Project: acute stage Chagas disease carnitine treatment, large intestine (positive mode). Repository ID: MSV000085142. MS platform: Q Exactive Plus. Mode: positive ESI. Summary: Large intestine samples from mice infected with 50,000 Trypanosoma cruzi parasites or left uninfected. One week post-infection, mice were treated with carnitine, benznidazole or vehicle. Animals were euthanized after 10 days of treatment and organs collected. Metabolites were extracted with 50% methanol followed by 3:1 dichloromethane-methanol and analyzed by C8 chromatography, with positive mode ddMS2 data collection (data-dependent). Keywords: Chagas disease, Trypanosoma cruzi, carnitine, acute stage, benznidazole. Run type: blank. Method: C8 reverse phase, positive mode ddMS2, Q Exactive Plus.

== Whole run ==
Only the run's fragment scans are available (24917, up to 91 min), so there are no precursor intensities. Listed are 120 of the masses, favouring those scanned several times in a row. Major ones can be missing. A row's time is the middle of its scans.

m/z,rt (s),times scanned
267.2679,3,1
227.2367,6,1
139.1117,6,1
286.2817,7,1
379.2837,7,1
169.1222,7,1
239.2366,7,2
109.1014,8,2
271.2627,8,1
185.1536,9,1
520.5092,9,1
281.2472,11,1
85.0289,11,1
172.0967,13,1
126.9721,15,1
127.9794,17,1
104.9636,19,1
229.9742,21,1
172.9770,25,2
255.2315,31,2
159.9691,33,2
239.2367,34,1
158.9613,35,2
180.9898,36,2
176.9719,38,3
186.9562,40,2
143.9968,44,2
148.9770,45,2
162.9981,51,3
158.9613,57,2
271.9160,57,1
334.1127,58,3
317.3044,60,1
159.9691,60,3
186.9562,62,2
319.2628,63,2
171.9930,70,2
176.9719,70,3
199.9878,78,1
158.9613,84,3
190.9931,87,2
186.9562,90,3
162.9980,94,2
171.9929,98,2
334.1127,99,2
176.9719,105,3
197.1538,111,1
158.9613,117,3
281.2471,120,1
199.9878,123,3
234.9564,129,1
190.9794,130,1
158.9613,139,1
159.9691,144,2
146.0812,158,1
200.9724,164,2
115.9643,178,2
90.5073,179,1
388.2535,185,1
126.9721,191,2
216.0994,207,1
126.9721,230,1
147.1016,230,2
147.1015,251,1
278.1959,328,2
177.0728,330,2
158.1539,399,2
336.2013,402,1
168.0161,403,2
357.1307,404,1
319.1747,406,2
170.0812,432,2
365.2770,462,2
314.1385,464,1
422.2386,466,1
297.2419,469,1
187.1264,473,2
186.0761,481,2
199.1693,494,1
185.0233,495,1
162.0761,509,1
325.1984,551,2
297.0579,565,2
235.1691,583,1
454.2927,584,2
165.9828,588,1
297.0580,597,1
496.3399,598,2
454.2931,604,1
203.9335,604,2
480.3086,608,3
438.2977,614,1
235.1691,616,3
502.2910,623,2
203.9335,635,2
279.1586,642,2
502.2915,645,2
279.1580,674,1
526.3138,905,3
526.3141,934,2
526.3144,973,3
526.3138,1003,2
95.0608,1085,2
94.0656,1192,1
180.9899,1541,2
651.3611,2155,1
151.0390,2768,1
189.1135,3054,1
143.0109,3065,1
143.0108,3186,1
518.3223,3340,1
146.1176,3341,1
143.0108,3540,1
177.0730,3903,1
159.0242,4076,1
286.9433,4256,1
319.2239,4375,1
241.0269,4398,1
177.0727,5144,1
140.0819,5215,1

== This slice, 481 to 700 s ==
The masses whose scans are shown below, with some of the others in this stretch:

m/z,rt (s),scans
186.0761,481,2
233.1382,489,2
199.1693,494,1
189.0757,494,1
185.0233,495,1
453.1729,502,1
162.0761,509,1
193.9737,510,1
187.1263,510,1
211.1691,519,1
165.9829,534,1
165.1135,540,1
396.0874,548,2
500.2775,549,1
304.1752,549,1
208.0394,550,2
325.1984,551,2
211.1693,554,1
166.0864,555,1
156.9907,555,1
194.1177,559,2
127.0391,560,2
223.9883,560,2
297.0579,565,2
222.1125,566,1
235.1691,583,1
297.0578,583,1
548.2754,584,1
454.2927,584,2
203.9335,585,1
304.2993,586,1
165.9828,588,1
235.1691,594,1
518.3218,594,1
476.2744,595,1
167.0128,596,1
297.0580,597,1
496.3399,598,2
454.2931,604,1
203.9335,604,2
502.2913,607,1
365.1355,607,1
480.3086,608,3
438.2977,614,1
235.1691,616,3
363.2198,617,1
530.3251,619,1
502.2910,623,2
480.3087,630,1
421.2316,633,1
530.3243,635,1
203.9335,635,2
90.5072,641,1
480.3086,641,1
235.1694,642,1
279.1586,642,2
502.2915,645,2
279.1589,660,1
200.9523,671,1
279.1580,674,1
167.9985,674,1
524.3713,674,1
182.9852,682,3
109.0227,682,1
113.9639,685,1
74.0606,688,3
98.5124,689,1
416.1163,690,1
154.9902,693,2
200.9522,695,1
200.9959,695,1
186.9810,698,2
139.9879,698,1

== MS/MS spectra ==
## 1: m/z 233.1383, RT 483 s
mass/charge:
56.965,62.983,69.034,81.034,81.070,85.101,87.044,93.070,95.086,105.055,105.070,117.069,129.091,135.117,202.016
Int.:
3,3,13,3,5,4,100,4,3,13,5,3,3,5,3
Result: C11H21O5+; most likely C11H20O5 as [M+H]+. No structure assigned. Estimated probability 0.81.
Assigned peaks:
69.034 C4H5O+
81.070 C6H9+
87.044 C4H7O2+
105.055 C4H9O3+
105.070 C8H9+
135.117 C10H15+
Structure candidates for C11H20O5 [M+H]+, most likely first:
CC(O)CC(=O)OC(C)CC(=O)OC(C)C (in silico) 10%
other 90%

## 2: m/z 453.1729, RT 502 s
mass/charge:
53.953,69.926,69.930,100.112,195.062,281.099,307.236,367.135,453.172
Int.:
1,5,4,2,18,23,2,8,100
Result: C20H30NaO10+; most likely C20H30O10 as [M+Na]+. No structure assigned. Estimated probability 0.96. Class: Carboxylic acids and derivatives.
Assigned peaks:
195.062 C8H12NaO4+
281.099 C12H18NaO6+
367.135 C16H24NaO8+ loss of C4H6O2
453.172 C20H30NaO10+ (precursor)
Structure candidates for C20H30O10 [M+Na]+, most likely first:
CC1CC(=O)OC(C)CC(=O)OC(C)CC(=O)OC(C)CC(=O)OC(C)CC(=O)O1 51%
CCC1OC(=O)C(CC)OC(=O)C(CC)OC(=O)C(CC)OC(=O)C(CC)OC1=O 4%
other 45%

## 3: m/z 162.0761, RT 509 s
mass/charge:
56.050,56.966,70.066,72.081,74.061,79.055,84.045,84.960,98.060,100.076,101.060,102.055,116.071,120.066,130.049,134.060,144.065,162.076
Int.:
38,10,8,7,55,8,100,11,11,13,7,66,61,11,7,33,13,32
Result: C6H12NO4+; most likely C6H11NO4 as [M+H]+. No structure assigned. Estimated probability 0.96.
Assigned peaks:
56.050 C3H6N+
70.066 C4H8N+ loss of C2H4O4
72.081 C4H10N+ loss of C2H2O4
74.061 C3H8NO+ loss of C3H4O3
84.045 C4H6NO+ loss of C2H6O3
98.060 C5H8NO+ loss of CH2O2 + H2O
100.076 C5H10NO+ loss of CH2O3
101.060 C5H9O2+ loss of CH3NO2
102.055 C4H8NO2+ loss of C2H4O2
116.071 C5H10NO2+ loss of CH2O2
120.066 C4H10NO3+ loss of C2H2O
144.065 C6H10NO3+ loss of H2O
162.076 C6H12NO4+ (precursor)
Structure candidates for C6H11NO4 [M+H]+, most likely first:
Glutamic acid gamma methyl ester, COC(=O)CCC(N)C(=O)O 7%
N-acetyl-threonine, CC(=O)NC(C(=O)O)C(C)O 5%
O-acetyl-threonine, CC(=O)OC(C)C(N)C(=O)O 5%
other 83%

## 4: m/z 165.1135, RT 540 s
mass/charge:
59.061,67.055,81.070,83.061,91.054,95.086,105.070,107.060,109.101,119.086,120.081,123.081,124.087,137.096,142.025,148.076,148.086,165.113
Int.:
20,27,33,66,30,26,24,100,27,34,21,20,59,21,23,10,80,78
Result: Ion formula C8H13N4+; adduct and structure open. Estimated probability 1.00.
Assigned peaks:
59.061 C2H7N2+
67.055 C5H7+ loss of C3H6N4
81.070 C6H9+ loss of C2H4N4
83.061 C4H7N2+ loss of C4H6N2
107.060 C6H7N2+ loss of C2H6N2
124.087 C6H10N3+ loss of C2H3N
148.086 C8H10N3+ loss of NH3
165.113 C8H13N4+ (precursor)

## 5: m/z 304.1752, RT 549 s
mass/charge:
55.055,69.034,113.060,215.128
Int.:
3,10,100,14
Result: Ion formula C14H26NO6+; adduct and structure open. Estimated probability 1.00.
Assigned peaks:
69.034 C4H5O+
113.060 C6H9O2+
215.128 C11H19O4+ loss of C3H7NO2

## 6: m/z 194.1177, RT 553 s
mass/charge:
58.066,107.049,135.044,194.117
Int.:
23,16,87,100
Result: [M]+ of C11H16NO2; best candidate, uncertain: (4-carboxyphenyl)methyl-trimethylazanium, C[N+](C)(C)Cc1ccc(C(=O)O)cc1. Estimated probability 0.58.
Assigned peaks:
58.066 C3H8N+
107.049 C7H7O+ loss of C4H9NO
135.044 C8H7O2+ loss of C3H9N
194.117 C11H16NO2+ (precursor)
Structure candidates for C11H16NO2 [M]+, most likely first:
(4-carboxyphenyl)methyl-trimethylazanium, C[N+](C)(C)Cc1ccc(C(=O)O)cc1 58%
(3-carboxyphenyl)methyl-trimethylazanium, C[N+](C)(C)Cc1cccc(C(=O)O)c1 6%
other 36%

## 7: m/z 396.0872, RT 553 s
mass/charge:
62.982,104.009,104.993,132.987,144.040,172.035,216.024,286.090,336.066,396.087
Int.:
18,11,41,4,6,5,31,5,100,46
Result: Precursor loses C2H4O2 to 336.066, C6H12O6 to 216.024.

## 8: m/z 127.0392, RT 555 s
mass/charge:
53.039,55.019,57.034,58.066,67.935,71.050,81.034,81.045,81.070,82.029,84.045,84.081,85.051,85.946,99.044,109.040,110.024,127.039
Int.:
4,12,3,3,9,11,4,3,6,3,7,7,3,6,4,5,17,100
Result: Precursor loses CO to 99.044, CH2O2 to 81.034, C2H2O3 to 53.039. By mass alone: 99.044 C5H7O2+, 82.029 C4H4NO+, 81.045 C4H5N2+, 81.034 C5H5O+, 71.050 C4H7O+, 57.034 C3H5O+.

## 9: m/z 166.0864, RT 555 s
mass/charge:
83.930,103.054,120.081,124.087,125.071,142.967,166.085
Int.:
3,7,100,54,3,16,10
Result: [M+H]+ of C9H11NO2; best candidate, uncertain: Phenylalanine, NC(Cc1ccccc1)C(=O)O. Estimated probability 0.53. Class: Carboxylic acids and derivatives.
Assigned peaks:
103.054 C8H7+ loss of CH5NO2
120.081 C8H10N+ loss of CH2O2
166.085 C9H12NO2+ (precursor)
Structure candidates for C9H11NO2 [M+H]+, most likely first:
Phenylalanine, NC(Cc1ccccc1)C(=O)O 53%
other 47%

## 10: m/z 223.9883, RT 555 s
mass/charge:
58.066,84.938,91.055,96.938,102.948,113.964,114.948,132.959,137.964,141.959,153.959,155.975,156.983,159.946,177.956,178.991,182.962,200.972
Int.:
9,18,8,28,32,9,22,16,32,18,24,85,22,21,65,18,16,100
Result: Likely inorganic or metal-containing ion. Estimated probability 0.80.

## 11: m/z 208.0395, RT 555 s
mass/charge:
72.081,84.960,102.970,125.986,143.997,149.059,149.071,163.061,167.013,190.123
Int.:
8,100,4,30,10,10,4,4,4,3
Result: Likely inorganic or metal-containing ion. Estimated probability 0.80.

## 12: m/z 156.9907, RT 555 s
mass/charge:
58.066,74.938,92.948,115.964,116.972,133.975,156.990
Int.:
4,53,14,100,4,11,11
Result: Likely inorganic or metal-containing ion. Estimated probability 0.80.

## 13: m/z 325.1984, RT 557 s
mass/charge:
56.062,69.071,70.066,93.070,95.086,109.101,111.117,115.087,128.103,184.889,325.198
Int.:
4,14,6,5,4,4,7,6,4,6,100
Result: By mass alone: 115.087 C5H11N2O+, 111.117 C8H15+, 109.101 C8H13+, 95.086 C7H11+, 93.070 C7H9+, 70.066 C4H8N+. Commonly read as 70.066 (proline immonium), though other structures fit.

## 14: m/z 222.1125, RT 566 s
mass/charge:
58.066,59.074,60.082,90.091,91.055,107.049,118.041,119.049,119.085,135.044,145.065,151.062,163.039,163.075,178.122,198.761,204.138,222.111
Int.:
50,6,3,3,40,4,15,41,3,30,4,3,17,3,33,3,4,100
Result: Ion formula C12H16NO3+; adduct and structure open. Estimated probability 1.00.
Assigned peaks:
58.066 C3H8N+
60.082 C3H10N+
90.091 C4H12NO+
91.055 C7H7+
107.049 C7H7O+
118.041 C8H6O+•
119.049 C8H7O+
119.085 C9H11+
135.044 C8H7O2+ loss of C4H9NO
145.065 C10H9O+ loss of C2H7NO2
163.039 C9H7O3+ loss of C3H9N
163.075 C10H11O2+ loss of C2H5NO
178.122 C11H16NO+ loss of CO2
222.111 C12H16NO3+ (precursor)

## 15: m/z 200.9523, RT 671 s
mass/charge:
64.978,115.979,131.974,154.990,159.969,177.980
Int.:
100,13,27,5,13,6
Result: Likely inorganic or metal-containing ion. Estimated probability 0.80.

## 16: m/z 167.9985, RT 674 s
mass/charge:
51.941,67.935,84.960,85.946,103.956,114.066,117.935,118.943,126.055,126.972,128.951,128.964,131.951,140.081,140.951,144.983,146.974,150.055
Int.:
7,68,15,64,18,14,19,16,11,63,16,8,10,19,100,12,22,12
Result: Likely inorganic or metal-containing ion. Estimated probability 0.80.

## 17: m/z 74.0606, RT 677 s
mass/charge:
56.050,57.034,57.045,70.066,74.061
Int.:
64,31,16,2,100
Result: Best ion formula, uncertain: C3H8NO+. Estimated probability 0.89.
Assigned peaks:
56.050 C3H6N+ loss of H2O
57.034 C3H5O+ loss of NH3
74.061 C3H8NO+ (precursor)
Structure candidates for C3H7NO [M+H]+, most likely first:
2-aminoprop-2-en-1-ol, C=C(N)CO 15%
N-Methylacetamide, CNC(C)=O 11%
Propanamide, CCC(N)=O 9%
3-aminoprop-2-en-1-ol, NC=CCO 8%
Aminoacetone, CC(=O)CN 7%
other 50%

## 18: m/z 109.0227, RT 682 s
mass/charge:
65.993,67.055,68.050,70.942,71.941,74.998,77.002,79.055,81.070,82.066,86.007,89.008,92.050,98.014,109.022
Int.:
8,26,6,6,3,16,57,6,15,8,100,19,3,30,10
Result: No confident match or formula.

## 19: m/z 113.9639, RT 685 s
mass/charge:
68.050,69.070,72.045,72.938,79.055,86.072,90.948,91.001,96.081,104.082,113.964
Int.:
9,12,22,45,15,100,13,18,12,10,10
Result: Probably not a sample metabolite as such: iron adduct ion, FeC2H4NO+. Estimated probability 0.97.

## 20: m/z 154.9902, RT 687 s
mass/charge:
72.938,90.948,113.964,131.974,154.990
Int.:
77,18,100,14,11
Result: Likely inorganic or metal-containing ion. Estimated probability 0.80.

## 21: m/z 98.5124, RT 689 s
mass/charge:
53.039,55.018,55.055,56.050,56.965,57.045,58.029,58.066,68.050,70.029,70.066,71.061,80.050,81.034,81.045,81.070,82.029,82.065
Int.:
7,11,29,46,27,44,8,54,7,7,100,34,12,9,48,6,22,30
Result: Not annotated.

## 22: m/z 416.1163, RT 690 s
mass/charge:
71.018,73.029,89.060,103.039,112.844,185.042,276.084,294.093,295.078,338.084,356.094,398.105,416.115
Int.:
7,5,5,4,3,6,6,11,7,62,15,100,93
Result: C15H23NNaO11+; most likely C15H23NO11 as [M+Na]+. No structure assigned.

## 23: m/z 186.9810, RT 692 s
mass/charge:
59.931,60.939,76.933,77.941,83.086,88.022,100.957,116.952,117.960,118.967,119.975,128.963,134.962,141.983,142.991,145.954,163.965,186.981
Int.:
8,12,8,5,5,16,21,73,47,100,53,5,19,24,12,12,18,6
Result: Likely inorganic or metal-containing ion. Estimated probability 0.80.

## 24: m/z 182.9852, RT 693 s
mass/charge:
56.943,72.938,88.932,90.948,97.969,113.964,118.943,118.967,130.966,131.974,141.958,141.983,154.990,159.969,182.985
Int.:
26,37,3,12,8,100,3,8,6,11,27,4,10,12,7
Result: Likely inorganic or metal-containing ion. Estimated probability 0.80.

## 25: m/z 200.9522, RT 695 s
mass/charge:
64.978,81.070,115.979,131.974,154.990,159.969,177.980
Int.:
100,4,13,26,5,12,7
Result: Likely inorganic or metal-containing ion. Estimated probability 0.80.

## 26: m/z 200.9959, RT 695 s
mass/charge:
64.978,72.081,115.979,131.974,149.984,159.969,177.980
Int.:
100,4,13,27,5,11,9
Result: Likely inorganic or metal-containing ion. Estimated probability 0.80.

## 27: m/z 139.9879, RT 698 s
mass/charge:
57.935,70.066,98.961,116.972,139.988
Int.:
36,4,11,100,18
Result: Likely inorganic or metal-containing ion. Estimated probability 0.80.

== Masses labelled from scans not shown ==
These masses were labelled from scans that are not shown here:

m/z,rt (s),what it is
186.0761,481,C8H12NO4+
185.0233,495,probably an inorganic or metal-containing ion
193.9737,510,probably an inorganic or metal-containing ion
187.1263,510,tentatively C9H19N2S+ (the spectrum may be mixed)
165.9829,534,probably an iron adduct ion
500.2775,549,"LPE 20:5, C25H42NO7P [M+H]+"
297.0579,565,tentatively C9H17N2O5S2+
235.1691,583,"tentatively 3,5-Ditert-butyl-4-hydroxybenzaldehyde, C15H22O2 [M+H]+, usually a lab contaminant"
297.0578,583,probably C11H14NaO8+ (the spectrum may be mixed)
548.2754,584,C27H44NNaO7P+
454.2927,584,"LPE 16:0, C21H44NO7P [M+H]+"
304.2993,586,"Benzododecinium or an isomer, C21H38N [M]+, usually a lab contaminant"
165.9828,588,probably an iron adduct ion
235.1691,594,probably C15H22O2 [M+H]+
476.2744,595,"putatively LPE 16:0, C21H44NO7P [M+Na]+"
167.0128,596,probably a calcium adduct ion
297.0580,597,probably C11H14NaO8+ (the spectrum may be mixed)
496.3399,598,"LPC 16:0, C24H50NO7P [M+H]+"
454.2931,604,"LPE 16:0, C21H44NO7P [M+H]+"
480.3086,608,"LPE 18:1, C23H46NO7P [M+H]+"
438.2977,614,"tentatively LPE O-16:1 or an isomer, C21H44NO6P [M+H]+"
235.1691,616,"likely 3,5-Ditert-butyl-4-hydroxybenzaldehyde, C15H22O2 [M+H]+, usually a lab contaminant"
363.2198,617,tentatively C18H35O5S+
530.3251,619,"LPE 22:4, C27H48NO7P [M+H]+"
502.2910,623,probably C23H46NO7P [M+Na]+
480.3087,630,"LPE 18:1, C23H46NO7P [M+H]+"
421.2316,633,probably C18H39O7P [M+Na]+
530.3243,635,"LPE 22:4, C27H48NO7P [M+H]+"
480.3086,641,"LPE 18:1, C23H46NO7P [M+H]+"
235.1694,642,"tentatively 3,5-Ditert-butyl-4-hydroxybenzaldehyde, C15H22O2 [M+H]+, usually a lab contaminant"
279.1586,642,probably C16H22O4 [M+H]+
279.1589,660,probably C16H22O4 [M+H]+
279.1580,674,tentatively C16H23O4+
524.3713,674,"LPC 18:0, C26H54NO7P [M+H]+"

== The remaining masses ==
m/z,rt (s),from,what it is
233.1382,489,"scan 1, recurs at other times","probably C11H20O5 [M+H]+ (perhaps background, or a peak's tail)"
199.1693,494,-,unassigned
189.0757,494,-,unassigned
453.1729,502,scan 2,probably C20H30O10 [M+Na]+
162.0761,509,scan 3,probably C6H11NO4 [M+H]+
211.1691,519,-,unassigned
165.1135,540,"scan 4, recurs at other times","C8H13N4+ (perhaps background, or a peak's tail)"
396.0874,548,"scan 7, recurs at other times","unassigned (perhaps background, or a peak's tail)"
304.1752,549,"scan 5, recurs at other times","C14H26NO6+ (perhaps background, or a peak's tail)"
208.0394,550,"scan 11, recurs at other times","probably an inorganic or metal-containing ion (perhaps background, or a peak's tail)"
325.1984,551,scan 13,unassigned
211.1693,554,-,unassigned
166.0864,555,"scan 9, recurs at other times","tentatively Phenylalanine, C9H11NO2 [M+H]+ (perhaps background, or a peak's tail)"
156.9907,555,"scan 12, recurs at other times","probably an inorganic or metal-containing ion (perhaps background, or a peak's tail)"
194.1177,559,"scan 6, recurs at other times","tentatively (4-carboxyphenyl)methyl-trimethylazanium, C11H16NO2 [M]+, usually a lab contaminant (perhaps background, or a peak's tail)"
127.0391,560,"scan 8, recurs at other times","unassigned (perhaps background, or a peak's tail)"
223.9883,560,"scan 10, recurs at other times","probably an inorganic or metal-containing ion (perhaps background, or a peak's tail)"
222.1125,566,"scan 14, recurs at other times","C12H16NO3+ (perhaps background, or a peak's tail)"
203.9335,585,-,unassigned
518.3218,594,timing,probably [M+Na]+ of the molecule that gives 496.3399 (LPC 16:0)
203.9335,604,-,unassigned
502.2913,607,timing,probably [M+Na]+ of the molecule that gives 480.3086 (LPE 18:1)
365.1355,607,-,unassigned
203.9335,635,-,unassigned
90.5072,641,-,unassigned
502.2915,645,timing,probably [M+Na]+ of the molecule that gives 480.3086 (LPE 18:1)
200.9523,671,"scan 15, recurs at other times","probably an inorganic or metal-containing ion (perhaps background, or a peak's tail)"
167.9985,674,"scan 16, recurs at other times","probably an inorganic or metal-containing ion (perhaps background, or a peak's tail)"
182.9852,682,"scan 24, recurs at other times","probably an inorganic or metal-containing ion (perhaps background, or a peak's tail)"
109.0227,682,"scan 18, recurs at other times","unassigned (perhaps background, or a peak's tail)"
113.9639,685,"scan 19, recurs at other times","probably an iron adduct ion (perhaps background, or a peak's tail)"
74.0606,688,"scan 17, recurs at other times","tentatively C3H8NO+ (perhaps background, or a peak's tail)"
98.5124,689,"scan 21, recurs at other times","unassigned (perhaps background, or a peak's tail)"
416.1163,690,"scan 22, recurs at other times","probably C15H23NO11 [M+Na]+ (perhaps background, or a peak's tail)"
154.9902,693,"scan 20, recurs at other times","probably an inorganic or metal-containing ion (perhaps background, or a peak's tail)"
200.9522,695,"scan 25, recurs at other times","probably an inorganic or metal-containing ion (perhaps background, or a peak's tail)"
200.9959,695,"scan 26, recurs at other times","probably an inorganic or metal-containing ion (perhaps background, or a peak's tail)"
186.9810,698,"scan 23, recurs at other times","probably an inorganic or metal-containing ion (perhaps background, or a peak's tail)"
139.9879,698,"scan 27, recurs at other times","probably an inorganic or metal-containing ion (perhaps background, or a peak's tail)"

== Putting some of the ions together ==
- At 598 s, 2 masses probably come from one molecule, LPC 16:0 (C24H50NO7P): 496.3399 [M+H]+ and 518.3218 [M+Na]+.
- At 608 s, 2 masses probably come from one molecule, LPE 18:1 (C23H46NO7P): 480.3086 [M+H]+ and 502.2913 [M+Na]+.
- At 641 s, 2 masses probably come from one molecule, LPE 18:1 (C23H46NO7P): 480.3086 [M+H]+ and 502.2915 [M+Na]+.